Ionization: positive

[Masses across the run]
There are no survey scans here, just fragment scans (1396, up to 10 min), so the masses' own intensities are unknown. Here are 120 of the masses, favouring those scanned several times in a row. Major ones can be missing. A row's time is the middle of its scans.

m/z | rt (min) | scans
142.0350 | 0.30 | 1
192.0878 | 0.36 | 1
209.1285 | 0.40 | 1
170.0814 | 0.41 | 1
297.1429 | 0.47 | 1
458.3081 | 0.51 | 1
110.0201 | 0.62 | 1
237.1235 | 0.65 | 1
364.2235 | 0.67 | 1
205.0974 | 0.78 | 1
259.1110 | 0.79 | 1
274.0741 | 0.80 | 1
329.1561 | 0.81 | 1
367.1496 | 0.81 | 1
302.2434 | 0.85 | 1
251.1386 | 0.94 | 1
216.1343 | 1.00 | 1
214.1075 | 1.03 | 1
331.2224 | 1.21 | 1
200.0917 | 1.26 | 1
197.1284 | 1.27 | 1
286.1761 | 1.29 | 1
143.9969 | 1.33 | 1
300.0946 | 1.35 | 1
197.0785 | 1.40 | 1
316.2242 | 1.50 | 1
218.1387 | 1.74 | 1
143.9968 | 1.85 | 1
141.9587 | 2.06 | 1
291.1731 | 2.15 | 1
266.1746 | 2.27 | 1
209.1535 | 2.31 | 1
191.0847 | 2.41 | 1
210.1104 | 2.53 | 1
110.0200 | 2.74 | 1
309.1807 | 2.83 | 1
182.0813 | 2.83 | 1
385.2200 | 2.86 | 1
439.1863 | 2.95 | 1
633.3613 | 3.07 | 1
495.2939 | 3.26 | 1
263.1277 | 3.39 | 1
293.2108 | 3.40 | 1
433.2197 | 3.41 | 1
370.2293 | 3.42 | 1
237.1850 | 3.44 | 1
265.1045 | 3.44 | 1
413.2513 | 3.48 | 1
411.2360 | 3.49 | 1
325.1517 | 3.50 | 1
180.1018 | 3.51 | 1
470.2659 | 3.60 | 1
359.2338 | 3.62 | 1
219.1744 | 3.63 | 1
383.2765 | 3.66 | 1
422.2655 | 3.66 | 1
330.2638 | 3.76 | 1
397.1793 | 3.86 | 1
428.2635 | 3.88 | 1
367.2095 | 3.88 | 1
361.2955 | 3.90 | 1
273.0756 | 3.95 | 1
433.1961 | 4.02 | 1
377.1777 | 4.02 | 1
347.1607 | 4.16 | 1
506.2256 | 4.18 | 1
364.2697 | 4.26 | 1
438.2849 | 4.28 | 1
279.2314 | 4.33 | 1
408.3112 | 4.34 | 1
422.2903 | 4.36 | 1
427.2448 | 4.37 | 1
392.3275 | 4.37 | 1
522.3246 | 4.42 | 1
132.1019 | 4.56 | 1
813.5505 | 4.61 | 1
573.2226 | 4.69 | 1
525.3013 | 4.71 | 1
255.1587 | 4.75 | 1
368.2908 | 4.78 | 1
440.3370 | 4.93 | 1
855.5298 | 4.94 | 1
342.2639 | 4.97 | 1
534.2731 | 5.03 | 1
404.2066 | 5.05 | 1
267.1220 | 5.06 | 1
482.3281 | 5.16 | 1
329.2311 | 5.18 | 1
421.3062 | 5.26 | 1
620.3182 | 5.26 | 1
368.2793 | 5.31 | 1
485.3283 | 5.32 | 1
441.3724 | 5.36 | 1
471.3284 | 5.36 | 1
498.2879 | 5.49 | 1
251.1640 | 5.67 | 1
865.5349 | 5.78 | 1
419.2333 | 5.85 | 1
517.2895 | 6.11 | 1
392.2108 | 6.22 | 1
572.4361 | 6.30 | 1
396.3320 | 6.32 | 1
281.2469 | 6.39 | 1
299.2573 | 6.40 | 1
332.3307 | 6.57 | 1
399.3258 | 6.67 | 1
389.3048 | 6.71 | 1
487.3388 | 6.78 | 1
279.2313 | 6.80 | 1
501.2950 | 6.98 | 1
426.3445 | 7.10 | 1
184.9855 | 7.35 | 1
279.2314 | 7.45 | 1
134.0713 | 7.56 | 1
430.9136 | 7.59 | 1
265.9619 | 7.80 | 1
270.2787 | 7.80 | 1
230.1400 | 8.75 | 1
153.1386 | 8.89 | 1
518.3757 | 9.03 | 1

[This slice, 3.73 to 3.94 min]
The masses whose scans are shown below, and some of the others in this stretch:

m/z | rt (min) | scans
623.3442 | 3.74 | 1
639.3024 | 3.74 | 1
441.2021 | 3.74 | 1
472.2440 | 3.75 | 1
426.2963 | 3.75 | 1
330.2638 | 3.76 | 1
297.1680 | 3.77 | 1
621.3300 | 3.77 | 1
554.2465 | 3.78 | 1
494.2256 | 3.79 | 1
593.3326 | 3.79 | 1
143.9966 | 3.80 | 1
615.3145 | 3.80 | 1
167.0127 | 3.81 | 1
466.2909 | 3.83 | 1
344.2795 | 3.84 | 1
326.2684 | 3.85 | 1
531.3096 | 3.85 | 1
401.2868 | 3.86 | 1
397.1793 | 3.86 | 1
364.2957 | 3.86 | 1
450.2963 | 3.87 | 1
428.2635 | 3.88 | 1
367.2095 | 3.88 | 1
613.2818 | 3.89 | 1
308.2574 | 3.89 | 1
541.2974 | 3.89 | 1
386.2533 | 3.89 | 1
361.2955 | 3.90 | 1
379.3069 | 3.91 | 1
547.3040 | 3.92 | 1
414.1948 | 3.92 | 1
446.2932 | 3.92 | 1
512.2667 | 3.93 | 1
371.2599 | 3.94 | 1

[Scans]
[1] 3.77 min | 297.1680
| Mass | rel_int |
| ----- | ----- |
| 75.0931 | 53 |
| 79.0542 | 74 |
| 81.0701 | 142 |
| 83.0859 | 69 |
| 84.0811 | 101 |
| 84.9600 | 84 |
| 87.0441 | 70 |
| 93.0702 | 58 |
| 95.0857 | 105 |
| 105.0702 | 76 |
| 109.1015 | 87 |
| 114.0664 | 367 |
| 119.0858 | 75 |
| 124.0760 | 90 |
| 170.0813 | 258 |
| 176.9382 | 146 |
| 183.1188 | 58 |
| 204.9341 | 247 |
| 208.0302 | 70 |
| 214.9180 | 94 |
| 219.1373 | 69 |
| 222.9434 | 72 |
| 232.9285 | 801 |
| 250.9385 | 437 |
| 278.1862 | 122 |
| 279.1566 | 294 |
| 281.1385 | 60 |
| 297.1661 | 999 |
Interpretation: Neutral losses: H2O to 279.1566. Fragments with one fitting formula: 124.0760 C7H10NO+, 119.0858 C9H11+, 109.1015 C8H13+, 105.0702 C8H9+, 95.0857 C7H11+, 93.0702 C7H9+, 87.0441 C4H7O2+, 84.0811 C5H10N+, 83.0859 C6H11+, 81.0701 C6H9+, 79.0542 C6H7+. Formula: undetermined. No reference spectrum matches.

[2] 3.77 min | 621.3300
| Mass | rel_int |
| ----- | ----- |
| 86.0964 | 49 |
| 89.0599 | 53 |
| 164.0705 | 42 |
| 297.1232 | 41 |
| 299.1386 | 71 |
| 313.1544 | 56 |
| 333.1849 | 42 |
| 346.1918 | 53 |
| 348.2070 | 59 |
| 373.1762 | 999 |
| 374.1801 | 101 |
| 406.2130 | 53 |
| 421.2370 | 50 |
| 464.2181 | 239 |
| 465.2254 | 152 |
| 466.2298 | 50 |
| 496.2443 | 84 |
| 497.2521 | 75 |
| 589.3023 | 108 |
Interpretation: Ion formula probably C34H45N4O7+.
Peak assignments:
589.3023 = C33H41N4O6+ (loss of CH4O)
496.2443 = C27H34N3O6+
464.2181 = C26H30N3O5+
421.2370 = C27H33O4+
406.2130 = C24H28N3O3+
373.1762 = C20H25N2O5+
348.2070 = C22H26N3O+
346.1918 = C22H24N3O+
333.1849 = C23H25O2+
313.1544 = C18H21N2O3+
299.1386 = C17H19N2O3+
297.1232 = C17H17N2O3+
164.0705 = C9H10NO2+
86.0964 = C5H12N+

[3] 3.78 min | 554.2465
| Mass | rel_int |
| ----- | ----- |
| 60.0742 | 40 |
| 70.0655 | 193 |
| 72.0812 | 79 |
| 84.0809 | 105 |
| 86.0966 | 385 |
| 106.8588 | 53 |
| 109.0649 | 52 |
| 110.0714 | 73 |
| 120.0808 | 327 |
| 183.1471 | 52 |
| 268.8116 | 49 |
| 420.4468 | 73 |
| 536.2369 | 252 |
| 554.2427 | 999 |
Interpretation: Neutral losses: H2O to 536.2369. Formula candidates: C31H30F2N7O+, score 0.71; C27H37N3NaO8+, score 0.28. Top candidate: [M+H]+ of C31H29F2N7O. If C31H30F2N7O+: fragment formulas: 536.2369 C31H28F2N7+, 120.0808 C8H10N+, 110.0714 C5H8N3+, 109.0649 C7H9O+, 86.0966 C5H12N+, 84.0809 C5H10N+, 72.0812 C4H10N+, 70.0655 C4H8N+. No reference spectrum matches.

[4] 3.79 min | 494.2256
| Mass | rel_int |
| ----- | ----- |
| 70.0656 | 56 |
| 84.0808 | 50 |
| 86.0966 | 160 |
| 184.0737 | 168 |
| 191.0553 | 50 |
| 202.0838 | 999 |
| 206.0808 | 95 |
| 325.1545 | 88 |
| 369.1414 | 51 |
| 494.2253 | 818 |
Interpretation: Ion formula probably C25H33N3NaO6+. This ion alone may not settle the call.
Peak assignments:
494.2253 = C25H33N3NaO6+ precursor
369.1414 = C18H22N2NaO5+
325.1545 = C19H21N2O3+
206.0808 = C11H12NO3+
202.0838 = C10H13NNaO2+
191.0553 = C7H11O6+
86.0966 = C5H12N+
84.0808 = C5H10N+
70.0656 = C4H8N+

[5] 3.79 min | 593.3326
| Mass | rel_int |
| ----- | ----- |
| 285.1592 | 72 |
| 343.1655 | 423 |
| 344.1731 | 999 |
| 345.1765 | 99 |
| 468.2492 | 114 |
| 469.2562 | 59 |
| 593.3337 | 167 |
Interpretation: Likely formula C33H44N4O6 ([M+H]+, ion C33H45N4O6+). Likely class: Tetrapyrroles and derivatives.
Peak assignments:
593.3337 = C33H45N4O6+ precursor
468.2492 = C26H34N3O5+
344.1731 = C19H24N2O4+•
343.1655 = C19H23N2O4+
285.1592 = C17H21N2O2+
Possible structures for C33H44N4O6 [M+H]+ (probability):
CCC1=C(C)C(Cc2[nH]c(C=C3N=C(CC4NC(=O)C(C)C4CC)C(C)=C3CCC(=O)O)c(CCC(=O)O)c2C)NC1=O (in silico) (16%)
other (84%)

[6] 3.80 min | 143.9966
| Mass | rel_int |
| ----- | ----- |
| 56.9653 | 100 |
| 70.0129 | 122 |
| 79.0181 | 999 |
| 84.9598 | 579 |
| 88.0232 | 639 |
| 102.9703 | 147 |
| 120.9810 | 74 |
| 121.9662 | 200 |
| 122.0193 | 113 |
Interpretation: Likely inorganic or metal-containing ion. A better scan would help confirm this.

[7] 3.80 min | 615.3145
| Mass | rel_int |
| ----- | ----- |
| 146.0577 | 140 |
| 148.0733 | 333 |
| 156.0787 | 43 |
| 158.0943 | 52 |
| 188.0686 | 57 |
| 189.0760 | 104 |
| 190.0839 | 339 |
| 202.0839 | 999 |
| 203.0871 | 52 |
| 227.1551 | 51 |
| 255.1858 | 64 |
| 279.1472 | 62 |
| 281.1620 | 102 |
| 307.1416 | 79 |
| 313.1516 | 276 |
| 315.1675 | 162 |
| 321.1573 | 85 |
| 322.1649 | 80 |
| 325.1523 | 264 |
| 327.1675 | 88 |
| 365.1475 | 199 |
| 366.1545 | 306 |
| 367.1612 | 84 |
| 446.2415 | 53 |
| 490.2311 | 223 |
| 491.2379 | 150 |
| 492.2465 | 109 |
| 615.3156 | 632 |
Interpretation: Appears at about the same time as scan 5, and together they fit one molecule, C33H44N4O6, as [M+H]+ there and [M+Na]+ here. Tentatively Urobilinogen, CCC1=C(C)C(Cc2[nH]c(Cc3[nH]c(CC4NC(=O)C(C)=C4CC)c(C)c3CCC(=O)O)c(CCC(=O)O)c2C)NC1=O (C33H44N4O6, [M+Na]+). Likely class: Tetrapyrroles and derivatives.
Peak assignments:
615.3156 = C33H44N4NaO6+ precursor
492.2465 = C26H35N3NaO5+
491.2379 = C26H34N3NaO5+•
490.2311 = C26H33N3NaO5+
446.2415 = C25H33N3NaO3+
367.1612 = C16H23N4O6+
322.1649 = C17H24NO5+
279.1472 = C16H20N2NaO+
255.1858 = C17H23N2+
227.1551 = C15H19N2+
202.0839 = C10H13NNaO2+
190.0839 = C9H13NNaO2+
189.0760 = C8H13O5+
188.0686 = C9H11NNaO2+
158.0943 = C9H13NNa+
156.0787 = C9H11NNa+
148.0733 = C7H11NNaO+
146.0577 = C7H9NNaO+
Possible structures for C33H44N4O6 [M+Na]+ (probability):
Urobilinogen, CCC1=C(C)C(Cc2[nH]c(Cc3[nH]c(CC4NC(=O)C(C)=C4CC)c(C)c3CCC(=O)O)c(CCC(=O)O)c2C)NC1=O (64%)
CCC1=C(C)C(Cc2[nH]c(Cc3[nH]c(CC4NC(=O)C(CC)=C4C)c(C)c3CCC(=O)O)c(CCC(=O)O)c2C)NC1=O (4%)
other (32%)

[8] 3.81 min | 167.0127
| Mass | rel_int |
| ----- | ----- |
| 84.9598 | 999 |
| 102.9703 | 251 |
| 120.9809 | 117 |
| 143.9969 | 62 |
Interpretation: Likely inorganic or metal-containing ion.

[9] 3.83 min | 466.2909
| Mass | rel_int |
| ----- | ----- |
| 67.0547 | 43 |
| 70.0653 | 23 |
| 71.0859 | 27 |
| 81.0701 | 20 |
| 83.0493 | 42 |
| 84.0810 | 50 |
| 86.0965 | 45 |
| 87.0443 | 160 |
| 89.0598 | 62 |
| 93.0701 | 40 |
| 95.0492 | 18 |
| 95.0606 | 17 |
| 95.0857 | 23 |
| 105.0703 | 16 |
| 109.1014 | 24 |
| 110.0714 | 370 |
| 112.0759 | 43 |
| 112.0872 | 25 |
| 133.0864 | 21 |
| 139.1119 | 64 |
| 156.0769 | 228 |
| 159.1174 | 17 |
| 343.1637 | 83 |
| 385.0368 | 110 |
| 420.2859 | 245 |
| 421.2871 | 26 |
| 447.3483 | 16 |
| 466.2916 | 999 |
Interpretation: Neutral losses: CH2O2 to 420.2859. Formula candidates: C24H40N3O6+, score 0.71. Top candidate: [M+H]+ of C24H39N3O6. If C24H40N3O6+: peaks explained: 420.2859 C23H38N3O4+, 159.1174 C12H15+, 156.0769 C6H10N3O2+, 139.1119 C9H15O+, 112.0872 C5H10N3+, 110.0714 C5H8N3+, 109.1014 C8H13+, 105.0703 C8H9+, 95.0857 C7H11+, 95.0606 C5H7N2+, 95.0492 C6H7O+, 93.0701 C7H9+, 87.0443 C4H7O2+, 86.0965 C5H12N+, 84.0810 C5H10N+, 83.0493 C5H7O+, 81.0701 C6H9+, 71.0859 C5H11+, 70.0653 C4H8N+, 67.0547 C5H7+. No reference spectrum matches.

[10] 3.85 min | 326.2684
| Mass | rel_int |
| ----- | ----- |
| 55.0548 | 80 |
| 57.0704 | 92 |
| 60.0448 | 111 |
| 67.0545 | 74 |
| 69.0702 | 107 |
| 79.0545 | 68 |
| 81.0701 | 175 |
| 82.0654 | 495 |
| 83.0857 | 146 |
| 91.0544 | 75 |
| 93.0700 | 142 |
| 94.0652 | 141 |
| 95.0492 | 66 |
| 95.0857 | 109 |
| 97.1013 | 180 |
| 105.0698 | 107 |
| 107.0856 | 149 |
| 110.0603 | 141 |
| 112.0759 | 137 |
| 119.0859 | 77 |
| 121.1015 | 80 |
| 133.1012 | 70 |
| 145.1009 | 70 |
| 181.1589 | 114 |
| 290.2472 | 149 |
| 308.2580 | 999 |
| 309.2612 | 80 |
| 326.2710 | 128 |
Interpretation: A weak lead: SPB 19:3;O3, C19H35NO3, [M+H]+.
Peak assignments:
326.2710 = C19H36NO3+ precursor
308.2580 = C19H34NO2+ (loss of H2O)
290.2472 = C19H32NO+ (loss of 2 H2O)
181.1589 = C12H21O+
145.1009 = C11H13+
133.1012 = C10H13+
121.1015 = C9H13+
119.0859 = C9H11+
112.0759 = C6H10NO+
110.0603 = C6H8NO+
107.0856 = C8H11+
105.0698 = C8H9+
97.1013 = C7H13+
95.0857 = C7H11+
95.0492 = C6H7O+
94.0652 = C6H8N+
93.0700 = C7H9+
91.0544 = C7H7+
83.0857 = C6H11+
82.0654 = C5H8N+
81.0701 = C6H9+
79.0545 = C6H7+
69.0702 = C5H9+
67.0545 = C5H7+
60.0448 = C2H6NO+
57.0704 = C4H9+
55.0548 = C4H7+

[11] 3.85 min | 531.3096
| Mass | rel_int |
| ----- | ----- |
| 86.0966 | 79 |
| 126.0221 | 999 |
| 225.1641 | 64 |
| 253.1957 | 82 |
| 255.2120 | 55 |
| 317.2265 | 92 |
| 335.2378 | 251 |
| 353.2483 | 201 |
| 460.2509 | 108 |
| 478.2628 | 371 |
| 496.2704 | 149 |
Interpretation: Ion formula probably C26H47N2O7S+. Likely class: Steroids and steroid derivatives.
Peak assignments:
478.2628 = C26H40NO5S+ (loss of 2 H2O + NH3)
460.2509 = C26H38NO4S+
255.2120 = C19H27+
253.1957 = C19H25+
225.1641 = C17H21+
126.0221 = C2H8NO3S+
86.0966 = C5H12N+
Possible structures for C26H43NO7S [M+NH4]+ (probability):
CC(CCC(=O)NCCS(=O)(=O)O)C1CCC2C3C(=O)C(O)C4CC(O)CCC4(C)C3CCC12C (in silico) (14%)
other (86%)

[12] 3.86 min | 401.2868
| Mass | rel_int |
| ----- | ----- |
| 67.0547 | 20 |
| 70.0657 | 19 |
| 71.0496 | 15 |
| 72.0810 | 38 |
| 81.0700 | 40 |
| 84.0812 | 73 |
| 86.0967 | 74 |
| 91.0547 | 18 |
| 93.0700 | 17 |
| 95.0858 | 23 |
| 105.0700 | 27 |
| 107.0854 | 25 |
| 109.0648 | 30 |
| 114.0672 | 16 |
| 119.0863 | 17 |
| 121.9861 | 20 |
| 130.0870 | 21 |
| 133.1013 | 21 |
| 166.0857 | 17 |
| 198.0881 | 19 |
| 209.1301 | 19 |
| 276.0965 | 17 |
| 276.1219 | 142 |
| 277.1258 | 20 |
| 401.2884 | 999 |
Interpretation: Fragments with one fitting formula: 133.1013 C10H13+, 130.0870 C6H12NO2+, 119.0863 C9H11+, 107.0854 C8H11+, 105.0700 C8H9+, 95.0858 C7H11+, 93.0700 C7H9+, 91.0547 C7H7+, 86.0967 C5H12N+, 84.0812 C5H10N+, 81.0700 C6H9+, 72.0810 C4H10N+, 71.0496 C4H7O+, 70.0657 C4H8N+, 67.0547 C5H7+. Formula: undetermined. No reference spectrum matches.

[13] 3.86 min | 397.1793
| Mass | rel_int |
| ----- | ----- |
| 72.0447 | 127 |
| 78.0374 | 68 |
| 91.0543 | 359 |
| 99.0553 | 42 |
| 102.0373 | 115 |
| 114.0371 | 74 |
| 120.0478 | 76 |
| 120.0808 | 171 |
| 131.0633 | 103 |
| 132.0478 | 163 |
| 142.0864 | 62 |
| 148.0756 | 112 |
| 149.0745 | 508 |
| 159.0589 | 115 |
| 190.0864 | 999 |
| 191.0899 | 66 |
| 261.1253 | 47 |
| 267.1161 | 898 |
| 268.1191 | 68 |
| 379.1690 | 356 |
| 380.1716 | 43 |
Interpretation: Likely formula C19H28N2O5S ([M+H]+, ion C19H29N2O5S+).
Peak assignments:
379.1690 = C19H27N2O4S+ (loss of H2O)
267.1161 = C13H19N2O2S+
190.0864 = C11H12NO2+
159.0589 = C6H11N2OS+
149.0745 = C5H13N2OS+
148.0756 = C9H10NO+
142.0864 = C7H12NO2+
132.0478 = C5H10NOS+
131.0633 = C5H11N2S+
120.0808 = C8H10N+
120.0478 = C4H10NOS+
114.0371 = C5H8NS+
102.0373 = C4H8NS+
99.0553 = C4H7N2O+
91.0543 = C7H7+
78.0374 = C2H8NS+
72.0447 = C3H6NO+
Possible structures for C19H28N2O5S [M+H]+ (probability):
CC(C)(CO)C(O)C(=O)NCCC(=O)NCCSC(=O)Cc1ccccc1 (in silico) (24%)
other (76%)

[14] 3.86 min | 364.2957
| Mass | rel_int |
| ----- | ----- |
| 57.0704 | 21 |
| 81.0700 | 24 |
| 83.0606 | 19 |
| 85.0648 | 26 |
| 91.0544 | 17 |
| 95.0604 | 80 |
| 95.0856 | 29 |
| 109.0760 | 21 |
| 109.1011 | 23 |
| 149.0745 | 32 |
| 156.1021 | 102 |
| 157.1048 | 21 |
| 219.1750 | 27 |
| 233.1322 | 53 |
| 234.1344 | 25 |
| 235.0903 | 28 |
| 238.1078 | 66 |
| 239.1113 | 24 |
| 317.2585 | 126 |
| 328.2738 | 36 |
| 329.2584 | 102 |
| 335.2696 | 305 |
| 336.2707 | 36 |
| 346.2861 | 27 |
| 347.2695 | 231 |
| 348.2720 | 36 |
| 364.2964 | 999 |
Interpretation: The ion is C21H38N3O2+.
Peak assignments:
364.2964 = C21H38N3O2+ precursor
347.2695 = C21H35N2O2+ (loss of NH3)
346.2861 = C21H36N3O+ (loss of H2O)
335.2696 = C20H35N2O2+ (loss of CH3N)
329.2584 = C21H33N2O+ (loss of H2O + NH3)
328.2738 = C21H34N3+ (loss of 2 H2O)
317.2585 = C20H33N2O+ (loss of CH5NO)
219.1750 = C15H23O+
156.1021 = C8H14NO2+
109.1011 = C8H13+
109.0760 = C6H9N2+
95.0856 = C7H11+
95.0604 = C5H7N2+
91.0544 = C7H7+
85.0648 = C5H9O+
83.0606 = C4H7N2+
81.0700 = C6H9+
57.0704 = C4H9+

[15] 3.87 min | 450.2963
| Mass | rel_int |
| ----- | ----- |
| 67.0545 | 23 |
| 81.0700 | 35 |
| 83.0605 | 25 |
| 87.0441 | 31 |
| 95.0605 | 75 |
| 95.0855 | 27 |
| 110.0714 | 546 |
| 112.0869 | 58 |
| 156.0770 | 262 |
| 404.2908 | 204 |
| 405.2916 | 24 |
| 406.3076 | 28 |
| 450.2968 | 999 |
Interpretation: Likely formula C24H39N3O5 ([M+H]+, ion C24H40N3O5+). Likely class: Carboxylic acids and derivatives.
Peak assignments:
450.2968 = C24H40N3O5+ precursor
406.3076 = C23H40N3O3+ (loss of CO2)
404.2908 = C23H38N3O3+ (loss of CH2O2)
156.0770 = C6H10N3O2+
112.0869 = C5H10N3+
110.0714 = C5H8N3+
95.0855 = C7H11+
95.0605 = C5H7N2+
87.0441 = C4H7O2+
83.0605 = C4H7N2+
81.0700 = C6H9+
67.0545 = C5H7+

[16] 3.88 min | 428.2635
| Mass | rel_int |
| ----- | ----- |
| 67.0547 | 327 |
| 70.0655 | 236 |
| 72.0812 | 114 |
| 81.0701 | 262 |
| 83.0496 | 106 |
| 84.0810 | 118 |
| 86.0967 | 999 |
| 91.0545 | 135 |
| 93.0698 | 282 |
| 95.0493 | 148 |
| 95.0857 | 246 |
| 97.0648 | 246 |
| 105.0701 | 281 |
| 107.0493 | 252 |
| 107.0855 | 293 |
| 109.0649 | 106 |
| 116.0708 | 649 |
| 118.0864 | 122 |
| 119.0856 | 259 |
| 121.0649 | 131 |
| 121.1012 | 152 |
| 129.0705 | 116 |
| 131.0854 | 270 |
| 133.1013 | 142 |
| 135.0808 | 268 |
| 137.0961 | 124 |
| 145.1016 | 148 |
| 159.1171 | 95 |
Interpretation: The ion is C22H38NO7+.
Peak assignments:
159.1171 = C12H15+
145.1016 = C11H13+
137.0961 = C9H13O+
135.0808 = C9H11O+
133.1013 = C10H13+
131.0854 = C10H11+
129.0705 = C10H9+
121.1012 = C9H13+
121.0649 = C8H9O+
119.0856 = C9H11+
118.0864 = C5H12NO2+
116.0708 = C5H10NO2+
109.0649 = C7H9O+
107.0855 = C8H11+
107.0493 = C7H7O+
105.0701 = C8H9+
97.0648 = C6H9O+
95.0857 = C7H11+
95.0493 = C6H7O+
93.0698 = C7H9+
91.0545 = C7H7+
86.0967 = C5H12N+
84.0810 = C5H10N+
83.0496 = C5H7O+
81.0701 = C6H9+
72.0812 = C4H10N+
70.0655 = C4H8N+
67.0547 = C5H7+
Possible structures for C22H34O7 [M+NH4]+ (probability):
Forskolin, C=CC1(C)CC(=O)C2(O)C(C)(O1)C(OC(C)=O)C(O)C1C(C)(C)CCC(O)C12C (20%)
other (80%)

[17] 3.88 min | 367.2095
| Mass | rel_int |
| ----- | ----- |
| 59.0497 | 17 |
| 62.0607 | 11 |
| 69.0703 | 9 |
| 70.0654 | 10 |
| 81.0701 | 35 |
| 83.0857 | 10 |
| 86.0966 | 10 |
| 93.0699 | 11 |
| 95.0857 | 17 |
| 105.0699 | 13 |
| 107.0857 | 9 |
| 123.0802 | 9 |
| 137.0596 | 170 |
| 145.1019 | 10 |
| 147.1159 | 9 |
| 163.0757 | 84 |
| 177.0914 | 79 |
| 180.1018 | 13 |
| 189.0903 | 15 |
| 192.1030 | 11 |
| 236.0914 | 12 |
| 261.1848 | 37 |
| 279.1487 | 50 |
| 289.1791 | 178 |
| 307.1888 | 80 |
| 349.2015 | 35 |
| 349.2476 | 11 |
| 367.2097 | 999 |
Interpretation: Ion formula probably C20H31O6+. A better scan would help confirm this.
Peak assignments:
367.2097 = C20H31O6+ precursor
349.2015 = C20H29O5+ (loss of H2O)
289.1791 = C18H25O3+ (loss of C2H6O3)
261.1848 = C17H25O2+
189.0903 = C12H13O2+
177.0914 = C11H13O2+
163.0757 = C10H11O2+
145.1019 = C11H13+
137.0596 = C8H9O2+
123.0802 = C8H11O+
107.0857 = C8H11+
105.0699 = C8H9+
95.0857 = C7H11+
93.0699 = C7H9+
83.0857 = C6H11+
81.0701 = C6H9+
69.0703 = C5H9+
59.0497 = C3H7O+

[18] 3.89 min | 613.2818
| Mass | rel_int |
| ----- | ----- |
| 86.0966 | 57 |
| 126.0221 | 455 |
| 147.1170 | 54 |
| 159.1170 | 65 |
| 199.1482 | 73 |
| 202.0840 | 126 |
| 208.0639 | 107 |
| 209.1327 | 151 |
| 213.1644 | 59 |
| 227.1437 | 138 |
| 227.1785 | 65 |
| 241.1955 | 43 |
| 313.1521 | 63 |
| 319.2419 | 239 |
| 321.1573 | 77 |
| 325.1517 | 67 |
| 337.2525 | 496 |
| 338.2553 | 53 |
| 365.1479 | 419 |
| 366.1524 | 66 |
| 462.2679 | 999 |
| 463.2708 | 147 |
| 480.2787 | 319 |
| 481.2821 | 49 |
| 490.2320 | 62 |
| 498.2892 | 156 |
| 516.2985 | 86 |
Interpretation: Tentatively 3-Sulfocholyltaurine, CC(CCC(=O)NCCS(=O)(=O)O)C1CCC2C3C(O)CC4CC(OS(=O)(=O)O)CCC4(C)C3CC(O)C12C or a related isomer (C26H45NO10S2, [M+NH4]+). Likely class: Steroids and steroid derivatives. A better scan would help confirm this.
Peak assignments:
516.2985 = C26H46NO7S+ (loss of H3NO3S)
490.2320 = C23H40NO6S2+
480.2787 = C22H42NO10+
462.2679 = C22H40NO9+
325.1517 = C14H29O4S2+
241.1955 = C18H25+
227.1785 = C17H23+
227.1437 = C16H19O+
213.1644 = C16H21+
208.0639 = C7H14NO4S+
199.1482 = C15H19+
159.1170 = C12H15+
147.1170 = C11H15+
126.0221 = C2H8NO3S+
86.0966 = C5H12N+
Possible structures for C26H45NO10S2 [M+NH4]+ (probability):
3-Sulfocholyltaurine, CC(CCC(=O)NCCS(=O)(=O)O)C1CCC2C3C(O)CC4CC(OS(=O)(=O)O)CCC4(C)C3CC(O)C12C (25%)
CC(CCC(=O)NCCS(=O)(=O)O)C1CCC2C3C(OS(=O)(=O)O)CC4CC(O)CCC4(C)C3CC(O)C12C (12%)
CC(CCC(=O)NCCS(=O)(=O)O)C1CCC2C3C(O)CC4CC(O)CCC4(C)C3CC(OS(=O)(=O)O)C12C (in silico) (3%)
other (60%)

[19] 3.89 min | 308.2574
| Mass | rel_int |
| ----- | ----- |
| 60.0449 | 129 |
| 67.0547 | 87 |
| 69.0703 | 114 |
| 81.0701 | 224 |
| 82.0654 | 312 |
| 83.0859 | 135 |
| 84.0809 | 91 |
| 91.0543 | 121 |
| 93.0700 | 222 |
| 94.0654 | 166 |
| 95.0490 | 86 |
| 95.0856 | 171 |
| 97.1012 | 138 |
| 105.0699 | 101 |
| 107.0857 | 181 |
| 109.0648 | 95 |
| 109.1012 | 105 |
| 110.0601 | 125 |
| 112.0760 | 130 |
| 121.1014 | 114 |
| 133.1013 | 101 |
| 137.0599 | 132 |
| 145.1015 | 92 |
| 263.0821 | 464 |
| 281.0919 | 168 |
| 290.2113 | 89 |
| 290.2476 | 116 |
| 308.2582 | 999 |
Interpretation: Elutes with scan 10, and together they fit one molecule, C19H35NO3, as [M+H]+ there and [M+H-H2O]+ here. So this ion is probably C19H34NO2+.
Peak assignments:
308.2582 = C19H34NO2+ precursor
290.2476 = C19H32NO+ (loss of H2O)
145.1015 = C11H13+
137.0599 = C8H9O2+
133.1013 = C10H13+
121.1014 = C9H13+
109.1012 = C8H13+
109.0648 = C7H9O+
107.0857 = C8H11+
105.0699 = C8H9+
97.1012 = C7H13+
95.0856 = C7H11+
95.0490 = C6H7O+
93.0700 = C7H9+
91.0543 = C7H7+
83.0859 = C6H11+
81.0701 = C6H9+
69.0703 = C5H9+
67.0547 = C5H7+

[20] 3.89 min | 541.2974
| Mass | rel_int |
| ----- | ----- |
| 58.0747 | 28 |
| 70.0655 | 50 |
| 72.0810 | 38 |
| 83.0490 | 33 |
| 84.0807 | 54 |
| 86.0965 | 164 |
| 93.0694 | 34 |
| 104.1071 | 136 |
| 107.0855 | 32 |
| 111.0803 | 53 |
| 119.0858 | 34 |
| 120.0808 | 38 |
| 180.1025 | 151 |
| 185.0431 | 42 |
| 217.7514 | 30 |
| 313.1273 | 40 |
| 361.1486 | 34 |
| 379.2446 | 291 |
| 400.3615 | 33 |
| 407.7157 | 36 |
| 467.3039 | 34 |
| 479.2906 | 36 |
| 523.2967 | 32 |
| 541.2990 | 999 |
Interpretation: Neutral losses: C6H10O5 to 379.2446. Fragments with one fitting formula: 120.0808 C8H10N+, 119.0858 C9H11+, 107.0855 C8H11+, 104.1071 C5H14NO+, 93.0694 C7H9+, 86.0965 C5H12N+, 84.0807 C5H10N+, 72.0810 C4H10N+, 70.0655 C4H8N+. Formula: undetermined. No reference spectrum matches.

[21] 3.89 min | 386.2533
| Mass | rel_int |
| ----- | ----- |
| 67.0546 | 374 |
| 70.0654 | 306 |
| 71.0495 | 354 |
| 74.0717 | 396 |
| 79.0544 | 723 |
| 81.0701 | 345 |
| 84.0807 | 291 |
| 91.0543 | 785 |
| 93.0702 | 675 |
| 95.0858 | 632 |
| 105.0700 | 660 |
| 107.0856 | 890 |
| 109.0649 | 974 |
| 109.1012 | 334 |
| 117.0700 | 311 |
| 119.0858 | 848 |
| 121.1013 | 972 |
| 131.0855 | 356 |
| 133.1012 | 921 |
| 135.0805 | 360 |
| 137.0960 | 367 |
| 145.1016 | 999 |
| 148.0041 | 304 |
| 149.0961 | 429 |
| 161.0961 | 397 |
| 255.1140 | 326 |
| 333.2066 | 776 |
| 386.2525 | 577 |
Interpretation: The ion is C20H36NO6+.
Peak assignments:
386.2525 = C20H36NO6+ precursor
333.2066 = C20H29O4+ (loss of 2 H2O + NH3)
161.0961 = C11H13O+
149.0961 = C10H13O+
145.1016 = C11H13+
137.0960 = C9H13O+
135.0805 = C9H11O+
133.1012 = C10H13+
131.0855 = C10H11+
121.1013 = C9H13+
119.0858 = C9H11+
117.0700 = C9H9+
109.1012 = C8H13+
109.0649 = C7H9O+
107.0856 = C8H11+
105.0700 = C8H9+
95.0858 = C7H11+
93.0702 = C7H9+
91.0543 = C7H7+
81.0701 = C6H9+
79.0544 = C6H7+
71.0495 = C4H7O+
67.0546 = C5H7+

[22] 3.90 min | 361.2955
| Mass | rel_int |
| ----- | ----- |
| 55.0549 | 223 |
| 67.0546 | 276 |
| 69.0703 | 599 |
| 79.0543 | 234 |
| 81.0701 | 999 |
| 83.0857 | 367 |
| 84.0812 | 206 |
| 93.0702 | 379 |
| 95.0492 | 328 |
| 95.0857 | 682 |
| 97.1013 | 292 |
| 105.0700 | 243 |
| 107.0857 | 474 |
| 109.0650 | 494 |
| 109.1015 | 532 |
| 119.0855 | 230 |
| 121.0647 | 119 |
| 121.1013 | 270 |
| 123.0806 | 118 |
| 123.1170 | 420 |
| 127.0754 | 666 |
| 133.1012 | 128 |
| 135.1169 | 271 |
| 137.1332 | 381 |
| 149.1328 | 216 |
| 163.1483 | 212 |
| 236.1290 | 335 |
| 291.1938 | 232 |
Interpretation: Fragments with one fitting formula: 149.1328 C11H17+, 137.1332 C10H17+, 135.1169 C10H15+, 133.1012 C10H13+, 127.0754 C7H11O2+, 123.1170 C9H15+, 123.0806 C8H11O+, 121.1013 C9H13+, 119.0855 C9H11+, 109.1015 C8H13+, 109.0650 C7H9O+, 107.0857 C8H11+, 105.0700 C8H9+, 97.1013 C7H13+, 95.0857 C7H11+, 95.0492 C6H7O+, 93.0702 C7H9+, 84.0812 C5H10N+, 83.0857 C6H11+, 81.0701 C6H9+, 79.0543 C6H7+, 69.0703 C5H9+, 67.0546 C5H7+, 55.0549 C4H7+. Formula: undetermined. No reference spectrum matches.

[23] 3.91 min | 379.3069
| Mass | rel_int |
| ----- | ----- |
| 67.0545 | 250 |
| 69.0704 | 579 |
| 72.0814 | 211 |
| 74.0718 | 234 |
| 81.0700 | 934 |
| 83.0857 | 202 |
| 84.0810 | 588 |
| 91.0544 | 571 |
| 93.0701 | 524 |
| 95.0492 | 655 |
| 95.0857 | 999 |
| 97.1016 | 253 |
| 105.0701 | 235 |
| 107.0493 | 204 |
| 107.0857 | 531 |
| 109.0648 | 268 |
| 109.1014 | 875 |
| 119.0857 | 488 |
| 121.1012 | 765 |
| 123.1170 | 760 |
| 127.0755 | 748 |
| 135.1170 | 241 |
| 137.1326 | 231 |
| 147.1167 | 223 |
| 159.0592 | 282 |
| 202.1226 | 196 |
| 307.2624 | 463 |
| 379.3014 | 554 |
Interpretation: Fragments with one fitting formula: 147.1167 C11H15+, 137.1326 C10H17+, 135.1170 C10H15+, 127.0755 C7H11O2+, 123.1170 C9H15+, 121.1012 C9H13+, 119.0857 C9H11+, 109.1014 C8H13+, 107.0857 C8H11+, 107.0493 C7H7O+, 105.0701 C8H9+, 97.1016 C7H13+, 95.0857 C7H11+, 95.0492 C6H7O+, 93.0701 C7H9+, 91.0544 C7H7+, 84.0810 C5H10N+, 83.0857 C6H11+, 81.0700 C6H9+, 74.0718 C2H8N3+, 72.0814 C4H10N+, 69.0704 C5H9+, 67.0545 C5H7+. Formula candidates: C21H39N4O2+, score 0.31. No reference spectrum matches.

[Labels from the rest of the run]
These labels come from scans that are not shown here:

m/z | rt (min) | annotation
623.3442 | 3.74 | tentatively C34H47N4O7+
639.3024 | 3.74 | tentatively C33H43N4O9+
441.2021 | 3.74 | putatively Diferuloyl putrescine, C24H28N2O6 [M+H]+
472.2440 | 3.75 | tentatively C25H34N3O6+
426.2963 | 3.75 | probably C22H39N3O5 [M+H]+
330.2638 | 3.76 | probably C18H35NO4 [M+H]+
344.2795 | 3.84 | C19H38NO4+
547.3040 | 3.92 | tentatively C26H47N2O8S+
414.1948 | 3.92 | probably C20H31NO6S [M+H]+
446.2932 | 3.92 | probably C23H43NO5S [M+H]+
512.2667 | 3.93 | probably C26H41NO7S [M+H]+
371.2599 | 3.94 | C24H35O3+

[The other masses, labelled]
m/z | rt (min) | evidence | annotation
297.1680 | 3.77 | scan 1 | no label
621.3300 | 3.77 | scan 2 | tentatively C34H45N4O7+
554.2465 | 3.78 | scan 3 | no label
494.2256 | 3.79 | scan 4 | tentatively C25H33N3NaO6+
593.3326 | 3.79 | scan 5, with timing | probably [M+H]+ of the molecule that gives 615.3145 (tentatively Urobilinogen)
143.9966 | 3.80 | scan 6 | probably an inorganic or metal-containing ion
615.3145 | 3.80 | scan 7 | tentatively Urobilinogen, C33H44N4O6 [M+Na]+
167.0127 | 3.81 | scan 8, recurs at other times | probably an inorganic or metal-containing ion (perhaps background, or a peak's tail)
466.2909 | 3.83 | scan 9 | no label
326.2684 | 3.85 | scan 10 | tentatively SPB 19:3;O3, C19H35NO3 [M+H]+
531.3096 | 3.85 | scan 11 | tentatively C26H47N2O7S+
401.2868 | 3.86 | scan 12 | no label
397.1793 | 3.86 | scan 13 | probably C19H28N2O5S [M+H]+
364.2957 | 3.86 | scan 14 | C21H38N3O2+
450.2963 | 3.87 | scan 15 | probably C24H39N3O5 [M+H]+
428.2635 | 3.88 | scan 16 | C22H38NO7+
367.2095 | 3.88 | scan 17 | tentatively C20H31O6+
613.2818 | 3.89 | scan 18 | tentatively 3-Sulfocholyltaurine or an isomer, C26H45NO10S2 [M+NH4]+
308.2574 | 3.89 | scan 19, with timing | probably [M+H-H2O]+ of the molecule that gives 326.2684 (tentatively SPB 19:3;O3)
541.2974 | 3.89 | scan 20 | no label
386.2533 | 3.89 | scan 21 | C20H36NO6+
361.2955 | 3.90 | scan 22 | no label
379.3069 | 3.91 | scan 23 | no label

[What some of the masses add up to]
- At 3.80 min, 2 masses probably come from one molecule, tentatively Urobilinogen (C33H44N4O6): 615.3145 [M+Na]+ and 593.3326 [M+H]+.
- At 3.85 min, 2 masses probably come from one molecule, tentatively SPB 19:3;O3 (C19H35NO3): 326.2684 [M+H]+ and 308.2574 [M+H-H2O]+.